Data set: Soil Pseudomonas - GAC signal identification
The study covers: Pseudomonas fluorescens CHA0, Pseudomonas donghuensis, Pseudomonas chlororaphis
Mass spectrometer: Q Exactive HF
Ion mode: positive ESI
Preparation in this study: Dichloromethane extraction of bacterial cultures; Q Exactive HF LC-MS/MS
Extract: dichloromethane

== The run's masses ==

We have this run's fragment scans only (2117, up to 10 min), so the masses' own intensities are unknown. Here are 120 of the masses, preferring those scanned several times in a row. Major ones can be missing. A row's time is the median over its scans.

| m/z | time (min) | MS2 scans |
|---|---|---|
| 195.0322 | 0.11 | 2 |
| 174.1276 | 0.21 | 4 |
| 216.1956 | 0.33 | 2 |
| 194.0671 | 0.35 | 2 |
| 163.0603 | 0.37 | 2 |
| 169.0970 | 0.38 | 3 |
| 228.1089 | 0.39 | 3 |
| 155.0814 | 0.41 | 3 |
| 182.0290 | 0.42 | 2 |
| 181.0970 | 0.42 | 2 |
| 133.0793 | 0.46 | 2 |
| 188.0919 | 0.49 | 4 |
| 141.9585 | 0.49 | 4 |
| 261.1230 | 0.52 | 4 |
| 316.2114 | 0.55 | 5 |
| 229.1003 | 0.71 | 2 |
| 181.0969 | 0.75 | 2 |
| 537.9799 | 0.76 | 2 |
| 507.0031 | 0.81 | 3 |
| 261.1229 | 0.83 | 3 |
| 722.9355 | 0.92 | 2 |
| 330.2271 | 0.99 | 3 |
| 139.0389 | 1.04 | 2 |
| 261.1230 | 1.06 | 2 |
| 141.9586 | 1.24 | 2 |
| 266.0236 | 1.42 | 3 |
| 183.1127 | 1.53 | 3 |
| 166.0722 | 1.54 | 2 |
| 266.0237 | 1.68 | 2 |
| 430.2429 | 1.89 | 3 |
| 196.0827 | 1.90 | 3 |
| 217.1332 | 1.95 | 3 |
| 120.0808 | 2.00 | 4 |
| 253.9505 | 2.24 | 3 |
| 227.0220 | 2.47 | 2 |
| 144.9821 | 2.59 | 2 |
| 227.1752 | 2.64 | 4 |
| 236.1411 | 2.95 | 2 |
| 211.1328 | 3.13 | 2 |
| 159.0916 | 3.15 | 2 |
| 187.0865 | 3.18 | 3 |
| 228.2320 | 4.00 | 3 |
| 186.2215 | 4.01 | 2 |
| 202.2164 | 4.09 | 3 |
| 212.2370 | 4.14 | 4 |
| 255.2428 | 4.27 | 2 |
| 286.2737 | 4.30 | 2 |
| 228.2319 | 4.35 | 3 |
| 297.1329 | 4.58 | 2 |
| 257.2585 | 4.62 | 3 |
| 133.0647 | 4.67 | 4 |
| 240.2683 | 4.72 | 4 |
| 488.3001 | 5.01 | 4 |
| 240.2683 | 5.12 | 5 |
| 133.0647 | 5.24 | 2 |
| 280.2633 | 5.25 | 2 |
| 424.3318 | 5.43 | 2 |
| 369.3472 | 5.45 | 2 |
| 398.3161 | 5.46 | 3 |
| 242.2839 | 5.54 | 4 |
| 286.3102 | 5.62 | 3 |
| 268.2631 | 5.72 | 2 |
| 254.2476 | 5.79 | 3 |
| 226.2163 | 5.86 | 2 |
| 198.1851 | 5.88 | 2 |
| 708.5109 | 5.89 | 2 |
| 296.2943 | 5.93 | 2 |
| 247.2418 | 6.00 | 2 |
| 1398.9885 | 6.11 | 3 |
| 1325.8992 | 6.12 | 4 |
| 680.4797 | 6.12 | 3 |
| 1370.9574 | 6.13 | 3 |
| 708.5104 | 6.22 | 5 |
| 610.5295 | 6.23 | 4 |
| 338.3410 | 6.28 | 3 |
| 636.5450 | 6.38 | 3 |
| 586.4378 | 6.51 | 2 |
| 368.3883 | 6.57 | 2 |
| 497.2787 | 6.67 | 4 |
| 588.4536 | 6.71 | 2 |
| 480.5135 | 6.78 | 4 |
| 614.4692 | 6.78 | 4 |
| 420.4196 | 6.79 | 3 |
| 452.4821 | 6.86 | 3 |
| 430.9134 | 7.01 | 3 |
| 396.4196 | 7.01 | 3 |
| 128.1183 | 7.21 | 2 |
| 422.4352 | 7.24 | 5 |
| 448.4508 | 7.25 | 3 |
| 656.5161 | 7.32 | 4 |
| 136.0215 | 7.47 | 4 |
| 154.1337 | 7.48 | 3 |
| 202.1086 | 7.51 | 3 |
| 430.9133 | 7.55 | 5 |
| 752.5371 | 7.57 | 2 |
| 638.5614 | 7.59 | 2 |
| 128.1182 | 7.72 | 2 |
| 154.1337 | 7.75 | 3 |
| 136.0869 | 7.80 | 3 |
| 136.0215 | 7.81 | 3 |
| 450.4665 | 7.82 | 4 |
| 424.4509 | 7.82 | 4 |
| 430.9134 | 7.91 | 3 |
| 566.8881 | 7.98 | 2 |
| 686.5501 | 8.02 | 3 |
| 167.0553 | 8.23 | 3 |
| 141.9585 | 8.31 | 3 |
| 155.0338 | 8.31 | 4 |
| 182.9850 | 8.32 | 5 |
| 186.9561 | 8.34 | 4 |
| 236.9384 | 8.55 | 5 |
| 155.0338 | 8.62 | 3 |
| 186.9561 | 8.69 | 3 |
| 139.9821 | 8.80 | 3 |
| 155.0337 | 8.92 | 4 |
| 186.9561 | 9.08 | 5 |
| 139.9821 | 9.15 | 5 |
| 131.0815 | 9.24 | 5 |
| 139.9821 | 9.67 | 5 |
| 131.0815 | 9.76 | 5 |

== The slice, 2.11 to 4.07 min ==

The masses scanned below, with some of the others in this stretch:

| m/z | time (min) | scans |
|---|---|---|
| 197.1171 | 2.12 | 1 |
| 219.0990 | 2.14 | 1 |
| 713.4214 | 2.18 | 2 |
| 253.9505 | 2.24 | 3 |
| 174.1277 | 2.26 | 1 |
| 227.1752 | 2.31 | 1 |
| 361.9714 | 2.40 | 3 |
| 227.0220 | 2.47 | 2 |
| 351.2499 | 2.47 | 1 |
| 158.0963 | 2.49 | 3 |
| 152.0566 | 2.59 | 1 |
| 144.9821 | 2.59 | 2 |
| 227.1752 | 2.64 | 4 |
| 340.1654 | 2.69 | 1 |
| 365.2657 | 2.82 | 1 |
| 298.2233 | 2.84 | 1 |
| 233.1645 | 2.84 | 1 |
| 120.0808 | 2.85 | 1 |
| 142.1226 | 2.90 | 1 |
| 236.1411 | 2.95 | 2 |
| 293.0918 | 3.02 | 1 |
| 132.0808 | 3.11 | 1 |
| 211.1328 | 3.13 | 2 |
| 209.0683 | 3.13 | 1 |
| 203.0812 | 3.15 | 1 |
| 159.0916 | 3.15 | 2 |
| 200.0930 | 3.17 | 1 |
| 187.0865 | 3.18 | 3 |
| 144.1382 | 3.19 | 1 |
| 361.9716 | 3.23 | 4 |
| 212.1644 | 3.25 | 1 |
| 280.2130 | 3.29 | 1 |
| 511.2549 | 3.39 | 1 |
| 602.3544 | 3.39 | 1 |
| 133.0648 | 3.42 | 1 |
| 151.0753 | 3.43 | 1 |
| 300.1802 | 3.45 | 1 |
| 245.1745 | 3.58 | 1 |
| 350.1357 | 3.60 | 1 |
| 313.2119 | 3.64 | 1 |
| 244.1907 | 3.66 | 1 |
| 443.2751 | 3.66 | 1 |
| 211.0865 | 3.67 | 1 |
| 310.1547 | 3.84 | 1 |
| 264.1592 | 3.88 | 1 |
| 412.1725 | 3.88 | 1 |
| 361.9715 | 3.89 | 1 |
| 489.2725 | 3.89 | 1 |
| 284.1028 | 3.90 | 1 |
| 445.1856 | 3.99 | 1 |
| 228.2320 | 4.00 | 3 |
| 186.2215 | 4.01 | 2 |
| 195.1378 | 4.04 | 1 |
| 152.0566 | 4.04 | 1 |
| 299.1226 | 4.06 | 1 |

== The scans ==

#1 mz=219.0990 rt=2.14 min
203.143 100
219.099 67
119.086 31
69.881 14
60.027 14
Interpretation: Ion formula C11H16NaO3+; adduct and structure open. Another ion of the same compound would help confirm this.

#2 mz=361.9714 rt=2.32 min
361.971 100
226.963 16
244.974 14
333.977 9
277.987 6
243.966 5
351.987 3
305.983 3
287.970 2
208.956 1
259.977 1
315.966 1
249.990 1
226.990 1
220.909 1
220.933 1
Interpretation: Likely inorganic or metal-containing ion. Confidence 0.80.

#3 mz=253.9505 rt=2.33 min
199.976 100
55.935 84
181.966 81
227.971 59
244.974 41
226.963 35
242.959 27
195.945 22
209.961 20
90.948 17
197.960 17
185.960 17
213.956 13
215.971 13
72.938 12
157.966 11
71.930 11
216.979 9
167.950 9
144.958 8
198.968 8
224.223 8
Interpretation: Likely inorganic or metal-containing ion. Confidence 0.80.

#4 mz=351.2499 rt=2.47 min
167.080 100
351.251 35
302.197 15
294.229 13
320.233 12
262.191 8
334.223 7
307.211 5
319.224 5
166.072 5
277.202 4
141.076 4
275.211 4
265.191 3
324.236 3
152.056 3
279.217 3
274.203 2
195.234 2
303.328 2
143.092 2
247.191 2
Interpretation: Tentative composition C17H31N6O2+. Confidence 0.51.
Assigned peaks: 351.251: precursor; 334.223: C17H28N5O2+ loss of NH3; 320.233: C16H28N6O+•; 319.224: C16H27N6O+ loss of CH4O; 302.197: C16H24N5O+; 294.229: C15H28N5O+ loss of C2H3NO; 277.202: C15H25N4O+ loss of C2H6N2O; 262.191: C15H24N3O+ loss of C2H7N3O; 167.080: C6H9N5O+•; 166.072: C6H8N5O+

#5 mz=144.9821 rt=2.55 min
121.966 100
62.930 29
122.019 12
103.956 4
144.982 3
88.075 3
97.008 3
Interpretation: Likely inorganic or metal-containing ion. Confidence 0.80.

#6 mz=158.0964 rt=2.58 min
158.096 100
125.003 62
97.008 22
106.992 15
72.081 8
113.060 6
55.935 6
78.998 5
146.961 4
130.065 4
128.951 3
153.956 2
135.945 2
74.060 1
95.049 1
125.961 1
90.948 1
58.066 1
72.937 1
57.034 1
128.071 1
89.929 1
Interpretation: Tentative composition C11H12N+. May be an in-source fragment.

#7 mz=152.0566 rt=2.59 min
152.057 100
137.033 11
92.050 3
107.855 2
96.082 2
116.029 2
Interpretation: Ion formula C5H6N5O+; adduct and structure open. This scan alone may not settle the call. Confidence 0.95.

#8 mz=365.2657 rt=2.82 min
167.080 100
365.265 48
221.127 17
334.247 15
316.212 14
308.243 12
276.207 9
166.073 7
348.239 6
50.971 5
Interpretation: Candidate ion formulas, none certain: C18H33N6O2+, score 0.66. The first would be C18H32N6O2 as [M+H]+. If C18H33N6O2+: peaks explained: 348.239 C18H30N5O2+, 276.207 C16H26N3O+, 166.073 C6H8N5O+. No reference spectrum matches.

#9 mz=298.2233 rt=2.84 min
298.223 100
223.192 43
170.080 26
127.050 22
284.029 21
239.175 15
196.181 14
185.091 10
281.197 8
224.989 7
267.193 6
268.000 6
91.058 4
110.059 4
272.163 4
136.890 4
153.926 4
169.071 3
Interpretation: Losses from the precursor: NH3 to 281.197, C2H5NO2 to 223.192. Small ions: 127.050 C5H7N2O2+. Formula: undetermined. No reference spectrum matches.

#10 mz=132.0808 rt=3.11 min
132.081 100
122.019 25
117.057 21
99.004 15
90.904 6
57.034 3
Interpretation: Ion formula C9H10N+; adduct and structure open.

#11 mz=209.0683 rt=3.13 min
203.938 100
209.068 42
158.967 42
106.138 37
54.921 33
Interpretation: Ion formula C11H10N2NaO+; adduct and structure open. Another ion of the same compound would help confirm this. Much of the strong signal is not assigned to this ion.

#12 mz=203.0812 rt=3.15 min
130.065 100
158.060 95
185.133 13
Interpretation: Ion C11H11N2O2+, likely [M+H]+ of C11H10N2O2; structure open. Confidence 0.84.
Assigned peaks: 158.060: C10H8NO+ loss of CH3NO; 130.065: C9H8N+ loss of C2H3NO2

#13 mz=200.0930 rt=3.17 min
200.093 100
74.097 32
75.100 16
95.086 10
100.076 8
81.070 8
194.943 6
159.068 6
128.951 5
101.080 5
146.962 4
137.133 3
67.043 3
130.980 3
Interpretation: Small ions: 100.076 C5H10NO+, 81.070 C6H9+, 74.097 C4H12N+. Formula: undetermined. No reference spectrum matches.

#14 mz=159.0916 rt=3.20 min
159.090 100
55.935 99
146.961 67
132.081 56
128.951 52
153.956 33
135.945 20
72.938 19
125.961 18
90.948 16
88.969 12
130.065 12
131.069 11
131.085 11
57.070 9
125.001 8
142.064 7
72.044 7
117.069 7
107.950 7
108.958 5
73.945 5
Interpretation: Losses from the precursor: HCN to 132.081. Small ions: 132.081 C9H10N+, 131.085 C10H11+, 130.065 C9H8N+. Formula: undetermined. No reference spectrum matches.

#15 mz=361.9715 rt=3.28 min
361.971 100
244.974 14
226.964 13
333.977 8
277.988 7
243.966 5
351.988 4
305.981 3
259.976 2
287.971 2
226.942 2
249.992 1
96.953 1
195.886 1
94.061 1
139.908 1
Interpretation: Likely inorganic or metal-containing ion. Confidence 0.80.

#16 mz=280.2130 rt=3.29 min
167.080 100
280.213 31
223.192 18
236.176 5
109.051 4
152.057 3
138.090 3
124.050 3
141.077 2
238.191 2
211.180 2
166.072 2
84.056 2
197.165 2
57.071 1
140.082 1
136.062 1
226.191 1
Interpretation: Formula: undetermined. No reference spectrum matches.

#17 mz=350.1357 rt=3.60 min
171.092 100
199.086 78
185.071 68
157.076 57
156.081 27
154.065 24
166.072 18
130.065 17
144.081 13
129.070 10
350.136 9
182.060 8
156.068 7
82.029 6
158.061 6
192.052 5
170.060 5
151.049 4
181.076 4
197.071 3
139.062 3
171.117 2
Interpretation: Small ions: 171.092 C11H11N2+, 166.072 C6H8N5O+, 157.076 C10H9N2+, 156.081 C11H10N+, 144.081 C10H10N+, 130.065 C9H8N+, 129.070 C10H9+, 82.029 C4H4NO+. Possible markers: 130.065 (indole methylene). Candidate ion formulas, none certain: C17H16N7O2+, score 0.17. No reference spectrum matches.

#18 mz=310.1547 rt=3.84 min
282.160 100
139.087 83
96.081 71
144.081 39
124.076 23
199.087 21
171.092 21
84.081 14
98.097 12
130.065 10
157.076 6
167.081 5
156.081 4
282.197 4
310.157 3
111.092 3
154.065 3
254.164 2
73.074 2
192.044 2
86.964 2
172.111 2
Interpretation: Ion C18H20N3O2+, likely [M+H]+ of C18H19N3O2; structure open. Confidence 0.83.
Assigned peaks: 310.157: precursor; 282.160: C17H20N3O+ loss of CO; 199.087: C12H11N2O+; 171.092: C11H11N2+; 167.081: C8H11N2O2+; 157.076: C10H9N2+; 156.081: C11H10N+; 144.081: C10H10N+; 139.087: C7H11N2O+; 130.065: C9H8N+; 124.076: C7H10NO+; 98.097: C6H12N+; 96.081: C6H10N+; 84.081: C5H10N+

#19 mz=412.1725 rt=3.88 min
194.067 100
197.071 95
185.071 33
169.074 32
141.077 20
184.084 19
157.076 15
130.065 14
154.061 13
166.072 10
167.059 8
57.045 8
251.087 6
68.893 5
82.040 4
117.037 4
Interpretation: Small ions: 166.072 C6H8N5O+, 157.076 C10H9N2+, 141.077 C5H9N4O+, 130.065 C9H8N+. Candidate ion formulas, none certain: C19H22N7O4+, score 0.09. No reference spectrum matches.

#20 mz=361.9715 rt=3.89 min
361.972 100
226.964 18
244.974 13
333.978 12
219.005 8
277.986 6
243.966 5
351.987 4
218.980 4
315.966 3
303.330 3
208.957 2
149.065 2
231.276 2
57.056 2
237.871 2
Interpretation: Likely inorganic or metal-containing ion. Confidence 0.80.

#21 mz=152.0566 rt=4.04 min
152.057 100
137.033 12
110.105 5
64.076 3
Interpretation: Tentative composition C5H6N5O+. Confidence 0.90.

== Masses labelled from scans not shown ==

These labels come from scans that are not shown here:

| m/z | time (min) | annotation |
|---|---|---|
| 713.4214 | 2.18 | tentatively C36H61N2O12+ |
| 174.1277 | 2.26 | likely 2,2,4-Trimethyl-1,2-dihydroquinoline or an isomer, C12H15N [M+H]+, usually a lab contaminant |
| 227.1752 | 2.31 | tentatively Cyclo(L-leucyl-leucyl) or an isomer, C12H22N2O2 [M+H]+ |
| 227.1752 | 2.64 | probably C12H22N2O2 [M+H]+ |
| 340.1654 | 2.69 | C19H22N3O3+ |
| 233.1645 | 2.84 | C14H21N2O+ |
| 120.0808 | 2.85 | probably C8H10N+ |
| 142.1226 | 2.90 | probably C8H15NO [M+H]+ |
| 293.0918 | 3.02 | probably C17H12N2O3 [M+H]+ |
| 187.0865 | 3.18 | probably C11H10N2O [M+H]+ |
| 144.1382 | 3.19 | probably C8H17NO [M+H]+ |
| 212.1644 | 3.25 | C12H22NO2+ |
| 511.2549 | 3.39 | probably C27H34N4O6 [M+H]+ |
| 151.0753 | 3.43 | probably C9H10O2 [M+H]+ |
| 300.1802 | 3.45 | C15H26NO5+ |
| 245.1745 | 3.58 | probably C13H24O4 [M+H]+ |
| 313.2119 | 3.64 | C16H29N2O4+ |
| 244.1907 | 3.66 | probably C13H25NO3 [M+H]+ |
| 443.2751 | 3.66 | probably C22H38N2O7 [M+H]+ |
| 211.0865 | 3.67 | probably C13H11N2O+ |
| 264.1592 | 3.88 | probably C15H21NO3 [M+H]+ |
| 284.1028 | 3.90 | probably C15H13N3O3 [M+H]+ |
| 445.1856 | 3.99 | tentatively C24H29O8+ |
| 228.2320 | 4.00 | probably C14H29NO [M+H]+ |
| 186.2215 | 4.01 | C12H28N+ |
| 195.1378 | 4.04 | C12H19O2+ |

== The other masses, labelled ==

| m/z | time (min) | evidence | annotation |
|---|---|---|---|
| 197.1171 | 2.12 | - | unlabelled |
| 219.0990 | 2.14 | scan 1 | probably C11H16NaO3+ |
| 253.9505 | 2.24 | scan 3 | probably an inorganic or metal-containing ion |
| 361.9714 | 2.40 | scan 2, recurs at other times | probably an inorganic or metal-containing ion (perhaps background, or a peak's tail) |
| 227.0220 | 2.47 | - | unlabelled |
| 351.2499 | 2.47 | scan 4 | tentatively C17H31N6O2+ |
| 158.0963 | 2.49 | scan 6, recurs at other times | tentatively C11H12N+ (perhaps background, or a peak's tail) |
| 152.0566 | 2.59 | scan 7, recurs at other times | probably C5H6N5O+ (perhaps background, or a peak's tail) |
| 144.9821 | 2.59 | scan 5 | probably an inorganic or metal-containing ion |
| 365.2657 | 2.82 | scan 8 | unlabelled |
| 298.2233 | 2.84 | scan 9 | unlabelled |
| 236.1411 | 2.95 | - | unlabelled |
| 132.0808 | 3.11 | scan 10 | probably C9H10N+ |
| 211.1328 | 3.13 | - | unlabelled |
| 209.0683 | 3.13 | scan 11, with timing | probably [M+Na]+ of the molecule that gives 187.0865 (C11H10N2O) |
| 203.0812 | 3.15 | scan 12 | probably C11H10N2O2 [M+H]+ |
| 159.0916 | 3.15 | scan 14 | unlabelled |
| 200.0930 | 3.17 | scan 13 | unlabelled |
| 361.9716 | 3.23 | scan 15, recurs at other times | probably an inorganic or metal-containing ion (perhaps background, or a peak's tail) |
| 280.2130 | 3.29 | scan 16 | unlabelled |
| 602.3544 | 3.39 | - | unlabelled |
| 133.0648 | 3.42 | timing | probably [M+H-H2O]+ of the molecule that gives 151.0753 (C9H10O2) |
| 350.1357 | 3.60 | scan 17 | unlabelled |
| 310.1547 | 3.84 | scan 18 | probably C18H19N3O2 [M+H]+ |
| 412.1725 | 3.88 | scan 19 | unlabelled |
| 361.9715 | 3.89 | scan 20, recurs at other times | probably an inorganic or metal-containing ion (perhaps background, or a peak's tail) |
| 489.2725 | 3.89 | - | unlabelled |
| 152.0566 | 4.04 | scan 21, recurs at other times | tentatively C5H6N5O+ (perhaps background, or a peak's tail) |
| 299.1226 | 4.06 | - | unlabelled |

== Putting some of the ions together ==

- At 3.18 min, 2 masses probably come from one molecule, C11H10N2O: 187.0865 [M+H]+ and 209.0683 [M+Na]+.
- At 3.43 min, 2 masses probably come from one molecule, C9H10O2: 151.0753 [M+H]+ and 133.0648 [M+H-H2O]+.